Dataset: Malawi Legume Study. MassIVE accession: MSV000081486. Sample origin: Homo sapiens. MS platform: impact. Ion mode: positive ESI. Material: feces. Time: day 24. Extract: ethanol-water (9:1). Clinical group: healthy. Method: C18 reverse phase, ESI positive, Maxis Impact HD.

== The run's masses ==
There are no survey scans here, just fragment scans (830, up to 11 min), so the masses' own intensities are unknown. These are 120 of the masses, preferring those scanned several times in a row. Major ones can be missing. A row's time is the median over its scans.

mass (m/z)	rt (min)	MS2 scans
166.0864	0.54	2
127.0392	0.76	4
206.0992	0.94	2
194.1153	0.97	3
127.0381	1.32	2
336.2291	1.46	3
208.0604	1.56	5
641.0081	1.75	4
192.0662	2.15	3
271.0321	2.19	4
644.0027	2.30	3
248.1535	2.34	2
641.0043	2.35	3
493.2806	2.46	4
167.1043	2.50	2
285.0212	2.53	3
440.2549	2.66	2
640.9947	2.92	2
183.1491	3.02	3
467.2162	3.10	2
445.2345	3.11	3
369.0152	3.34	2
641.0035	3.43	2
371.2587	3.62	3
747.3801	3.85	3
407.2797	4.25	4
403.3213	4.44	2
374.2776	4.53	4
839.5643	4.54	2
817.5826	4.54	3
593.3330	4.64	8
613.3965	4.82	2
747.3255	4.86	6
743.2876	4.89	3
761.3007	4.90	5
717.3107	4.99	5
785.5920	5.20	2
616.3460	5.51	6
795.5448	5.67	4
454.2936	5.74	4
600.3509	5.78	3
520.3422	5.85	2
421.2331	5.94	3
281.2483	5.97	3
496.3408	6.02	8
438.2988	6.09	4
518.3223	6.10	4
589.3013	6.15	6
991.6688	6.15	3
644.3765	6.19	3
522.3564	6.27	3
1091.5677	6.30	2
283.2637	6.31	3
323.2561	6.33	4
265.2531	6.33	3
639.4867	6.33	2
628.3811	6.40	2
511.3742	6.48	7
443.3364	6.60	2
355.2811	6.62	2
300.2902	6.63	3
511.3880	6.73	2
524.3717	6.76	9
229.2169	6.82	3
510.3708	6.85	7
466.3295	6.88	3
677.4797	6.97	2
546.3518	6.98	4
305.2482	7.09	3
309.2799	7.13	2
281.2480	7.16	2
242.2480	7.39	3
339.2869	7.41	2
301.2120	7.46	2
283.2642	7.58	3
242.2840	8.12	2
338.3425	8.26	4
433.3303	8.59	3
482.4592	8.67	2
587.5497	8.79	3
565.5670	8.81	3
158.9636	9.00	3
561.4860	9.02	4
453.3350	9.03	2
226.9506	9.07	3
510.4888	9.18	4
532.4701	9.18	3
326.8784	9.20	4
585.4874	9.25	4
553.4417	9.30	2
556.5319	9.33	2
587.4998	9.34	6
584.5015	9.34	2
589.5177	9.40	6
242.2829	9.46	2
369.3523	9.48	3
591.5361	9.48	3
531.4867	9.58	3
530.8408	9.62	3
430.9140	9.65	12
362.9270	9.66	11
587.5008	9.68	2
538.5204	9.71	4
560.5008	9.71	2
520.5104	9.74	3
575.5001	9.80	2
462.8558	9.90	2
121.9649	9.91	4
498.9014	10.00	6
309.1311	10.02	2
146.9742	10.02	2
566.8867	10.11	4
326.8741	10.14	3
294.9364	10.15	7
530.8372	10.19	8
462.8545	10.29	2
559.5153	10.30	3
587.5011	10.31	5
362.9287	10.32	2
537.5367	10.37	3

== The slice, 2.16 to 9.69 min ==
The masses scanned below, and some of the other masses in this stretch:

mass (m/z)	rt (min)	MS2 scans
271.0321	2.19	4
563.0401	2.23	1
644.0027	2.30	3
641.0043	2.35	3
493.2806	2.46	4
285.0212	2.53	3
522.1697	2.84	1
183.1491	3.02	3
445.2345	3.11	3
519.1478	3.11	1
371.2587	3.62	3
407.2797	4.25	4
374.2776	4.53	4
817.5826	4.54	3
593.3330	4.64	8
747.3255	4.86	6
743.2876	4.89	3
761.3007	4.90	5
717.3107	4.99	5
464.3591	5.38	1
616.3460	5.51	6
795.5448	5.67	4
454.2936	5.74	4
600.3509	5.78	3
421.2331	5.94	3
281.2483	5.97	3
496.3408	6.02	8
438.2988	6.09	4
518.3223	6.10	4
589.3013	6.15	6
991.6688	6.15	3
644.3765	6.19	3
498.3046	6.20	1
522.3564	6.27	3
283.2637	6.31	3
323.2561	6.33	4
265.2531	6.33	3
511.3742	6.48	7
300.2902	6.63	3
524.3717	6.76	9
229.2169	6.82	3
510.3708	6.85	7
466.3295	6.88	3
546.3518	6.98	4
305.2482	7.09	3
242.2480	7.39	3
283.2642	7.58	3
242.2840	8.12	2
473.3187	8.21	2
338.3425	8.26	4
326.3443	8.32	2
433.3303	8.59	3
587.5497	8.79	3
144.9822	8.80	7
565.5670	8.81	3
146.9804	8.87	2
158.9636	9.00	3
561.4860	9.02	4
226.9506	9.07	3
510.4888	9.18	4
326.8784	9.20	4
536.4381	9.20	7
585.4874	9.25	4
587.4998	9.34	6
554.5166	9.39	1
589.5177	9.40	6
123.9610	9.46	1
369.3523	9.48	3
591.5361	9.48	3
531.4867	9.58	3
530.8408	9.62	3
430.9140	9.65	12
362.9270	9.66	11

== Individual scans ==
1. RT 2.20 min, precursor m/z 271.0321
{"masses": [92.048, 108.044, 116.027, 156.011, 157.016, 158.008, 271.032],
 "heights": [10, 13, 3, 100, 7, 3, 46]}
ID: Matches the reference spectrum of sulfamethizole. Formula C9H10N4O2S2, ion [M+H]+, structure Cc1nnc(NS(=O)(=O)c2ccc(N)cc2)s1. Belongs to Benzenoids / Benzene and substituted derivatives.
Peak assignments: 92.048 C6H6N+; 108.044 C6H6NO+; 116.027 C3H6N3S+; 156.011 C6H6NO2S+; 271.032 precursor

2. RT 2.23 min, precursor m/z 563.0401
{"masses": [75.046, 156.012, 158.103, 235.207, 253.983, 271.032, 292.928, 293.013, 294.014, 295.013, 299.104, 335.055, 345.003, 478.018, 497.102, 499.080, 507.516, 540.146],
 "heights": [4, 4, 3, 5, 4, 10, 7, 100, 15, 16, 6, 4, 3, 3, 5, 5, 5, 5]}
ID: Elutes with scan 1, and together they fit one molecule, C9H10N4O2S2, as [M+H]+ there and [2M+Na]+ here. From this scan alone: Best ion formula, uncertain: C24H30Br2NaO4+. (p = 0.55).
Peak assignments: 235.207 C16H27O+; 293.013 C12H15BrNaO2+; 295.013 C17H12Br+

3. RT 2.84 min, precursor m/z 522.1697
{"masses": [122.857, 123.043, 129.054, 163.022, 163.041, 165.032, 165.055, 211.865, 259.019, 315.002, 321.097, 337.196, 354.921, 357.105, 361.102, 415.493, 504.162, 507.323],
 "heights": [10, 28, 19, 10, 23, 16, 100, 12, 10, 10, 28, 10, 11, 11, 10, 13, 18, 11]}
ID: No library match. Ranked ion formulas (unconfirmed): C27H28N3O6S+, score 0.14. Losses from the precursor: H2O to 504.162.

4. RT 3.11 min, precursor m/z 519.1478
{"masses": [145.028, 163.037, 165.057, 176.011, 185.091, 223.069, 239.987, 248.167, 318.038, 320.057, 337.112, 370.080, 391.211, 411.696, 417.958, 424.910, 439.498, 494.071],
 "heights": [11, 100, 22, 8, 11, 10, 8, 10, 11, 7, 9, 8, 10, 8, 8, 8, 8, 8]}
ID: Best ion formula, uncertain: C25H27O12+. A better scan would help confirm this.

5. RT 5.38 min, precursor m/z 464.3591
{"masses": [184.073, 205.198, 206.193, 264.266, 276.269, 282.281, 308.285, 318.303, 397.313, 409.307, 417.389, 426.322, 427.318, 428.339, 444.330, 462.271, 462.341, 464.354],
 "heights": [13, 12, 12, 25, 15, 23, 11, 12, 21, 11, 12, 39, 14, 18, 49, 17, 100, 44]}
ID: Best ion formula, uncertain: C24H50NO7+. This ion alone may not settle the call.

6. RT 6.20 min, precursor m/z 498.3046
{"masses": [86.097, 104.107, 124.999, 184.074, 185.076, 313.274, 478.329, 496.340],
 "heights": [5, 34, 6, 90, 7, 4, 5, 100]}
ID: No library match. No confident formula. Low-mass fragments fit 104.107 C5H14NO+, 86.097 C5H12N+. Often a marker: 104.107 (choline); isomers are possible.

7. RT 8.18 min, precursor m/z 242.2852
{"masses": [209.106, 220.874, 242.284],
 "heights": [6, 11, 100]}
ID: Best ion formula, uncertain: C16H36N+. A better scan would help confirm this.

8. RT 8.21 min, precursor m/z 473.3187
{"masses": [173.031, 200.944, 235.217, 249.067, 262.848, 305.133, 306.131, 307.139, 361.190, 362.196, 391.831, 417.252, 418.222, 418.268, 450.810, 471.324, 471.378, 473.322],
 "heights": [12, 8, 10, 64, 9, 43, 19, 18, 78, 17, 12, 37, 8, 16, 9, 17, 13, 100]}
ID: Best ion formula, uncertain: C29H46O3P+. A better scan would help confirm this.

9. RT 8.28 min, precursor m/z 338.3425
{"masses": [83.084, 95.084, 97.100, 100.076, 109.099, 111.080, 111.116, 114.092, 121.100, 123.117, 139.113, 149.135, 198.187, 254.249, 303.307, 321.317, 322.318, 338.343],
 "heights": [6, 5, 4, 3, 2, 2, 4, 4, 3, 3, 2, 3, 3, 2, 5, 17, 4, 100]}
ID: A weak lead: FA 22:1 amide, C22H43NO, [M+H]+. (p = 0.56).
Peak assignments: 83.084 C6H11+; 97.100 C7H13+; 100.076 C5H10NO+; 111.080 C7H11O+; 111.116 C8H15+; 114.092 C6H12NO+; 123.117 C9H15+; 139.113 C9H15O+; 254.249 C16H32NO+ loss of C6H12; 321.317 C22H41O+ loss of NH3; 338.343 precursor

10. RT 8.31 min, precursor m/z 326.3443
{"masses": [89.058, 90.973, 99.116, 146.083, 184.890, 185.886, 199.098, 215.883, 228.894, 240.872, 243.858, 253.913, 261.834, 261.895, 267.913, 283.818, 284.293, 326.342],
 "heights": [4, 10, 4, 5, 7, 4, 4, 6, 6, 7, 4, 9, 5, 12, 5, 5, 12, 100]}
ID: Best ion formula, uncertain: C21H44NO+. A better scan would help confirm this.

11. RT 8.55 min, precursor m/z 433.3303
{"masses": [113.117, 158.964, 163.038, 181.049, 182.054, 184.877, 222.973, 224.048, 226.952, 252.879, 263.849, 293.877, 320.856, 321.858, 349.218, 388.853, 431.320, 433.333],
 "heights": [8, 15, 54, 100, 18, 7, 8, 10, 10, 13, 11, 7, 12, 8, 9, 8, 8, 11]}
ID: Best ion formula, uncertain: C27H45O4+. (p = 0.56).
Possible structures for C27H44O4 [M+H]+ (probability): 1-O-methyl 4-O-octadecyl benzene-1,4-dicarboxylate, CCCCCCCCCCCCCCCCCCOC(=O)c1ccc(C(=O)OC)cc1, p=0.15; octadecyl (E)-3-(3,4-dihydroxyphenyl)prop-2-enoate, CCCCCCCCCCCCCCCCCCOC(=O)C=Cc1ccc(O)c(O)c1, p=0.04; dinonyl 4-methylbenzene-1,2-dicarboxylate, CCCCCCCCCOC(=O)c1ccc(C)cc1C(=O)OCCCCCCCCC, p=0.04; other, p=0.77
Peak assignments: 163.038 C9H7O3+; 181.049 C9H9O4+; 433.333 precursor

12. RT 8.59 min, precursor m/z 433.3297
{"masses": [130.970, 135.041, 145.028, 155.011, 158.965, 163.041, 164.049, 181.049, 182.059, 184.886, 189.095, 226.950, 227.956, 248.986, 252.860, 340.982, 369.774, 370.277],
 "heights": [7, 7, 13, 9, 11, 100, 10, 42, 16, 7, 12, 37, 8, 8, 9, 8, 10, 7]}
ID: Best ion formula, uncertain: C27H45O4+. A better scan would help confirm this. Much of the strong signal is not assigned to this ion.

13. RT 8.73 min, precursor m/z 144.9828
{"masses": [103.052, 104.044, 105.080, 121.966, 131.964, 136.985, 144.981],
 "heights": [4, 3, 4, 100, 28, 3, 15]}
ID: Likely inorganic or metal-containing ion. (p = 0.80)

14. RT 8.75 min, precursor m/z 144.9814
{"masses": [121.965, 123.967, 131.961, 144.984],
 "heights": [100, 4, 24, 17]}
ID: Likely inorganic or metal-containing ion. (p = 0.80)

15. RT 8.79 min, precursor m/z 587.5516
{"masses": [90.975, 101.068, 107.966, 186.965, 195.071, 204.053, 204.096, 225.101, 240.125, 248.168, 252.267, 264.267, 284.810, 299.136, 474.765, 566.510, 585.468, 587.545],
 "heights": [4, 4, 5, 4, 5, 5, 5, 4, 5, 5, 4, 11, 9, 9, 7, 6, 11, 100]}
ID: Best ion formula, uncertain: C36H72N2NaO2+. This ion alone may not settle the call.

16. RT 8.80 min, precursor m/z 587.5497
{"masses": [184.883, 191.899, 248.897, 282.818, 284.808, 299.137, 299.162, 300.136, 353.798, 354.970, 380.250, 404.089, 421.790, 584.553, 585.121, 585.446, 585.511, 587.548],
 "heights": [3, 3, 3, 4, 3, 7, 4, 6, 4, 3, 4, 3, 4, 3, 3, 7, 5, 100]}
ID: Best ion formula, uncertain: C36H72N2NaO2+. This ion alone may not settle the call.

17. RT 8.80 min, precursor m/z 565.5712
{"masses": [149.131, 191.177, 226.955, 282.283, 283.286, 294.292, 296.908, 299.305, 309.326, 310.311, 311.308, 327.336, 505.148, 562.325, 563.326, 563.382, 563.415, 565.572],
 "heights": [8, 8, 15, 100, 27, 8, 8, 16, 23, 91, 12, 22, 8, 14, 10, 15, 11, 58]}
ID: Ion formula C36H73N2O2+; adduct and structure open. A better scan would help confirm this.

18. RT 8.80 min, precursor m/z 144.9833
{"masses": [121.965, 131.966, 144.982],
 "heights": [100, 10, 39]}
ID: Likely inorganic or metal-containing ion. (p = 0.80)

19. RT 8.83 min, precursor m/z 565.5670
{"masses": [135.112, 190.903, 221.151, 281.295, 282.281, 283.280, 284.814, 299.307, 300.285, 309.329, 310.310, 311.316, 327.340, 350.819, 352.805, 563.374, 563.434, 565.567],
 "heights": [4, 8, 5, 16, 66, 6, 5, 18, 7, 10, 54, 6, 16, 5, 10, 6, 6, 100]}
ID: [M+H]+ of C36H72N2O2; a weak lead is N-[2-(hexadecanoylamino)ethyl]octadecanamide, CCCCCCCCCCCCCCCCCC(=O)NCCNC(=O)CCCCCCCCCCCCCCC or something close to it. (p = 0.69).
Peak assignments: 135.112 C5H15N2O2+; 281.295 C18H37N2+; 282.281 C18H36NO+; 299.307 C18H39N2O+; 309.329 C20H41N2+; 310.310 C20H40NO+; 565.567 precursor

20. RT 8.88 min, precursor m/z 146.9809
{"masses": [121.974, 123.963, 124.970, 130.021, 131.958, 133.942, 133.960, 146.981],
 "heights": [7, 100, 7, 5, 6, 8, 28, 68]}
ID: Likely inorganic or metal-containing ion. (p = 0.80)

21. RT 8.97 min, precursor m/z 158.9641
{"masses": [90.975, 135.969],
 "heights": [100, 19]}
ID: Likely salt cluster ion. A better scan would help confirm this. (p = 0.84)

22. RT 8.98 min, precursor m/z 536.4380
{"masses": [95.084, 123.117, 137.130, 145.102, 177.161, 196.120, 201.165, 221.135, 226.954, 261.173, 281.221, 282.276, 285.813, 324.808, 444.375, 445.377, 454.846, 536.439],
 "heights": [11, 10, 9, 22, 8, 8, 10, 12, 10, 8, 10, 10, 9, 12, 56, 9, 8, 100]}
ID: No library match. No confident formula. Low-mass fragments fit 145.102 C11H13+, 123.117 C9H15+.

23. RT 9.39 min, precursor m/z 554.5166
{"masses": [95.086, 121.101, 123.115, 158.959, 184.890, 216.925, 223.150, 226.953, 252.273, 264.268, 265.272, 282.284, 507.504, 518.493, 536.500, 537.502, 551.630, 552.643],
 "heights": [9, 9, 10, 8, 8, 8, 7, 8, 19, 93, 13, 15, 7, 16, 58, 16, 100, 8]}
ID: Ion formula C34H68NO4+; adduct and structure open.

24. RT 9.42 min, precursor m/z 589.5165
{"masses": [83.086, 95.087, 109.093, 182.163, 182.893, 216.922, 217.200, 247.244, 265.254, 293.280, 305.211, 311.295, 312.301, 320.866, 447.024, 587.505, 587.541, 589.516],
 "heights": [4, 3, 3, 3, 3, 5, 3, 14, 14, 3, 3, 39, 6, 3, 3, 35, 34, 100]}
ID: Best ion formula, uncertain: C36H70NaO4+. A better scan would help confirm this.

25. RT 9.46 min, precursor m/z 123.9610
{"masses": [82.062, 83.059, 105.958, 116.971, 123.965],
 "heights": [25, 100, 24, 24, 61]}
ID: Likely inorganic or metal-containing ion. (p = 0.80)

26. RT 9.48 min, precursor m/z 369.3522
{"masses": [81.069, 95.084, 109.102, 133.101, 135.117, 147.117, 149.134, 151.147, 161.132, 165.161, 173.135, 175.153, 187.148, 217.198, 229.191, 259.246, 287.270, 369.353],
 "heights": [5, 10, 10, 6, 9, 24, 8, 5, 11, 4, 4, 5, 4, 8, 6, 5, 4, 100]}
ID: [M+H-H2O]+ of C27H46O; probably Cholesterol, CC(C)CCCC(C)C1CCC2C3CC=C4CC(O)CCC4(C)C3CCC12C or a near isomer. (p = 0.88). Likely class: Steroids and steroid derivatives.
Possible structures (probability): Cholesterol, CC(C)CCCC(C)C1CCC2C3CC=C4CC(O)CCC4(C)C3CCC12C as [M+H-H2O]+, p=0.32; CCCCCCC(C)C1CCC2C3CC=C4CC(O)CCC4(C)C3CCC12C as [M+H-H2O]+, p=0.08; CC(CCC(C)(C)C)C1CCC2C3CC=C4CC(O)CCC4(C)C3CCC12C as [M+H-H2O]+, p=0.07; 5-beta-cholestan-3-beta,6-beta-diol, CC(C)CCCC(C)C1CCC2C3CC(O)C4CC(O)CCC4(C)C3CCC12C as [M+H-2H2O]+, p=0.07; CCC(C)CCC(C)C1CCC2C3CC=C4CC(O)CCC4(C)C3CCC12C as [M+H-H2O]+ (in silico), p=0.03; other, p=0.43
Peak assignments: 81.069 C6H9+; 109.102 C8H13+; 133.101 C10H13+; 135.117 C10H15+; 147.117 C11H15+; 151.147 C11H19+; 161.132 C12H17+; 187.148 C14H19+; 369.353 precursor

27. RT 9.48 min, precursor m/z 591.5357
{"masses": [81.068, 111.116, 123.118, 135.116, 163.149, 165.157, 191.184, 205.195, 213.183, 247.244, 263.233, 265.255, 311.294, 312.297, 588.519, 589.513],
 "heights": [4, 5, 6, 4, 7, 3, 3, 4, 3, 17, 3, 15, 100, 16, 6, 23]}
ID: Ion formula C38H71O4+; adduct and structure open. A better scan would help confirm this. (p = 0.95).
Peak assignments: 111.116 C8H15+; 135.116 C10H15+; 163.149 C12H19+; 205.195 C15H25+; 311.294 C20H39O2+

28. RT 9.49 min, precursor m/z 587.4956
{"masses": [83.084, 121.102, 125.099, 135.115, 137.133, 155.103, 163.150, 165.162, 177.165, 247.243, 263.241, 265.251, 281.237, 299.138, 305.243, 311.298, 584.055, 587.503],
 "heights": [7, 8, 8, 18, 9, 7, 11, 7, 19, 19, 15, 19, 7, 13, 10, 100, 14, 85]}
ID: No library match. No confident formula. Low-mass fragments fit 137.133 C10H17+, 121.102 C9H13+.

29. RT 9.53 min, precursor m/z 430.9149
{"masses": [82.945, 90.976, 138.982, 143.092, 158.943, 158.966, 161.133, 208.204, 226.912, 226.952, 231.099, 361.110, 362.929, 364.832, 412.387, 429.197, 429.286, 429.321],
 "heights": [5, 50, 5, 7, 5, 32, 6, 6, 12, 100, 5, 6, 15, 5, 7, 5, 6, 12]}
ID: Likely salt cluster ion. (p = 0.80)

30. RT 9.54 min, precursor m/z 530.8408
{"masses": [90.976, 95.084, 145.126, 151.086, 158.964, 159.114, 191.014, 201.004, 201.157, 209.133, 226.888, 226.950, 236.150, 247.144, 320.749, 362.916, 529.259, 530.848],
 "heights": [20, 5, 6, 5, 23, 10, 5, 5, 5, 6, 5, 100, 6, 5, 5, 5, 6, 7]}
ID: Likely inorganic or metal-containing ion. A better scan would help confirm this. (p = 0.72)

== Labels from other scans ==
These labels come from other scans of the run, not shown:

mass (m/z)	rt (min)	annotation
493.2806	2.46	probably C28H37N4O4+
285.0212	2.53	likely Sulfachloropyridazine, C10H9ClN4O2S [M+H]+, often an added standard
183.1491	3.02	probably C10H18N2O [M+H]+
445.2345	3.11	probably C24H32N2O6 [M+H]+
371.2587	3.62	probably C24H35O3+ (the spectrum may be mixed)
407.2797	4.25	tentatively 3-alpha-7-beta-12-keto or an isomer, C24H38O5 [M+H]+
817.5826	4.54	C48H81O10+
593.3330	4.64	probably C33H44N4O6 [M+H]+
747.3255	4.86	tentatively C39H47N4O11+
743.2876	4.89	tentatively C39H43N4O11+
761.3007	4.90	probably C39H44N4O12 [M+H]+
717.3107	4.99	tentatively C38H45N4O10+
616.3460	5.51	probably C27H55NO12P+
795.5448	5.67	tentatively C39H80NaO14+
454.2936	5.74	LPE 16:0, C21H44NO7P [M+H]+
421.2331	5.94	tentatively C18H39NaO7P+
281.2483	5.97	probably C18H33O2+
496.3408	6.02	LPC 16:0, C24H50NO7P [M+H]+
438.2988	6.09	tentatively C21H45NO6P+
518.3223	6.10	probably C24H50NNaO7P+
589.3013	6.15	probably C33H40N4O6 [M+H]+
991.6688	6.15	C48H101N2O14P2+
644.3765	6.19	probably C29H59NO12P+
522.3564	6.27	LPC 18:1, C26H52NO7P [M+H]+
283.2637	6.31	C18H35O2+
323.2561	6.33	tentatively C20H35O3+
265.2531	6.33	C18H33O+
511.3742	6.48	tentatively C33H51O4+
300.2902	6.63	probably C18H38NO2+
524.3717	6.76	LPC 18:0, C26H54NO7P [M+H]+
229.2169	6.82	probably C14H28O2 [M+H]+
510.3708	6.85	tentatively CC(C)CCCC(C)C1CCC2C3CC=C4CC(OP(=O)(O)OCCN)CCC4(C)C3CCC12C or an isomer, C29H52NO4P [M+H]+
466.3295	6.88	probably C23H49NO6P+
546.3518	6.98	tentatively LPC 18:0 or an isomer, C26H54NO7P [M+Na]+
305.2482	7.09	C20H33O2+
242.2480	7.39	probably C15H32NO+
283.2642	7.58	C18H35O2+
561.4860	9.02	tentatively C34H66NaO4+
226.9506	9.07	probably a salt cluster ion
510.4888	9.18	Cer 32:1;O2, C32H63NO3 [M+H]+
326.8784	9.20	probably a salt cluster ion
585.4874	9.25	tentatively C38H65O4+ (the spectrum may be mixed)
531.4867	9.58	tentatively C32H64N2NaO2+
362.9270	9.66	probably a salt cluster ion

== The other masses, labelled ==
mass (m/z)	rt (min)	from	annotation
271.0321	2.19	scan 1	putatively sulfamethizole, C9H10N4O2S2 [M+H]+, often an added standard
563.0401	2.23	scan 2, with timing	tentatively C24H30Br2NaO4+, though it may just be [2M+Na]+ of the molecule that gives 271.0321 (putatively sulfamethizole), often an added standard
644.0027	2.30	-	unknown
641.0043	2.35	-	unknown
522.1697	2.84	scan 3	unknown
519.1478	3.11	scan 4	tentatively C25H27O12+
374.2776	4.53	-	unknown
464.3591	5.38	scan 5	tentatively C24H50NO7+
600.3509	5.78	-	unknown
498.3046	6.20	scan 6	unknown
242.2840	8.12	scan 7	tentatively C16H36N+
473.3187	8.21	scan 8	tentatively C29H46O3P+
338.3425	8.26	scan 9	tentatively FA 22:1 amide, C22H43NO [M+H]+, usually a lab contaminant
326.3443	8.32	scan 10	tentatively C21H44NO+
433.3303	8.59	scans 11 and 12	tentatively C27H45O4+
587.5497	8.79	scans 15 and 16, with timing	probably [M+Na]+ of the molecule that gives 565.5670 (tentatively N-[2-(hexadecanoylamino)ethyl]octadecanamide or an isomer), usually a lab contaminant
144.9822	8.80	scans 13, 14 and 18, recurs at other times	probably an inorganic or metal-containing ion (perhaps background, or a peak's tail)
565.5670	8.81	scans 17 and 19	tentatively N-[2-(hexadecanoylamino)ethyl]octadecanamide or an isomer, C36H72N2O2 [M+H]+, usually a lab contaminant
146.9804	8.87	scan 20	probably an inorganic or metal-containing ion
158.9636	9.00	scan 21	probably a salt cluster ion
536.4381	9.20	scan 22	unknown
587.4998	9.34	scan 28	unknown
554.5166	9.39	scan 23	probably C34H68NO4+
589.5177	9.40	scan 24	tentatively C36H70NaO4+
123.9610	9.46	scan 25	probably an inorganic or metal-containing ion
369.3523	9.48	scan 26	likely Cholesterol or an isomer, C27H46O [M+H-H2O]+
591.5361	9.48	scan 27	probably C38H71O4+
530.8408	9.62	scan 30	probably an inorganic or metal-containing ion
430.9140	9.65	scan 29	probably a salt cluster ion

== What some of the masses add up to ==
- At 8.81 min, 2 masses probably come from one molecule, tentatively N-[2-(hexadecanoylamino)ethyl]octadecanamide or an isomer (C36H72N2O2), usually a lab contaminant: 565.5670 [M+H]+ and 587.5497 [M+Na]+.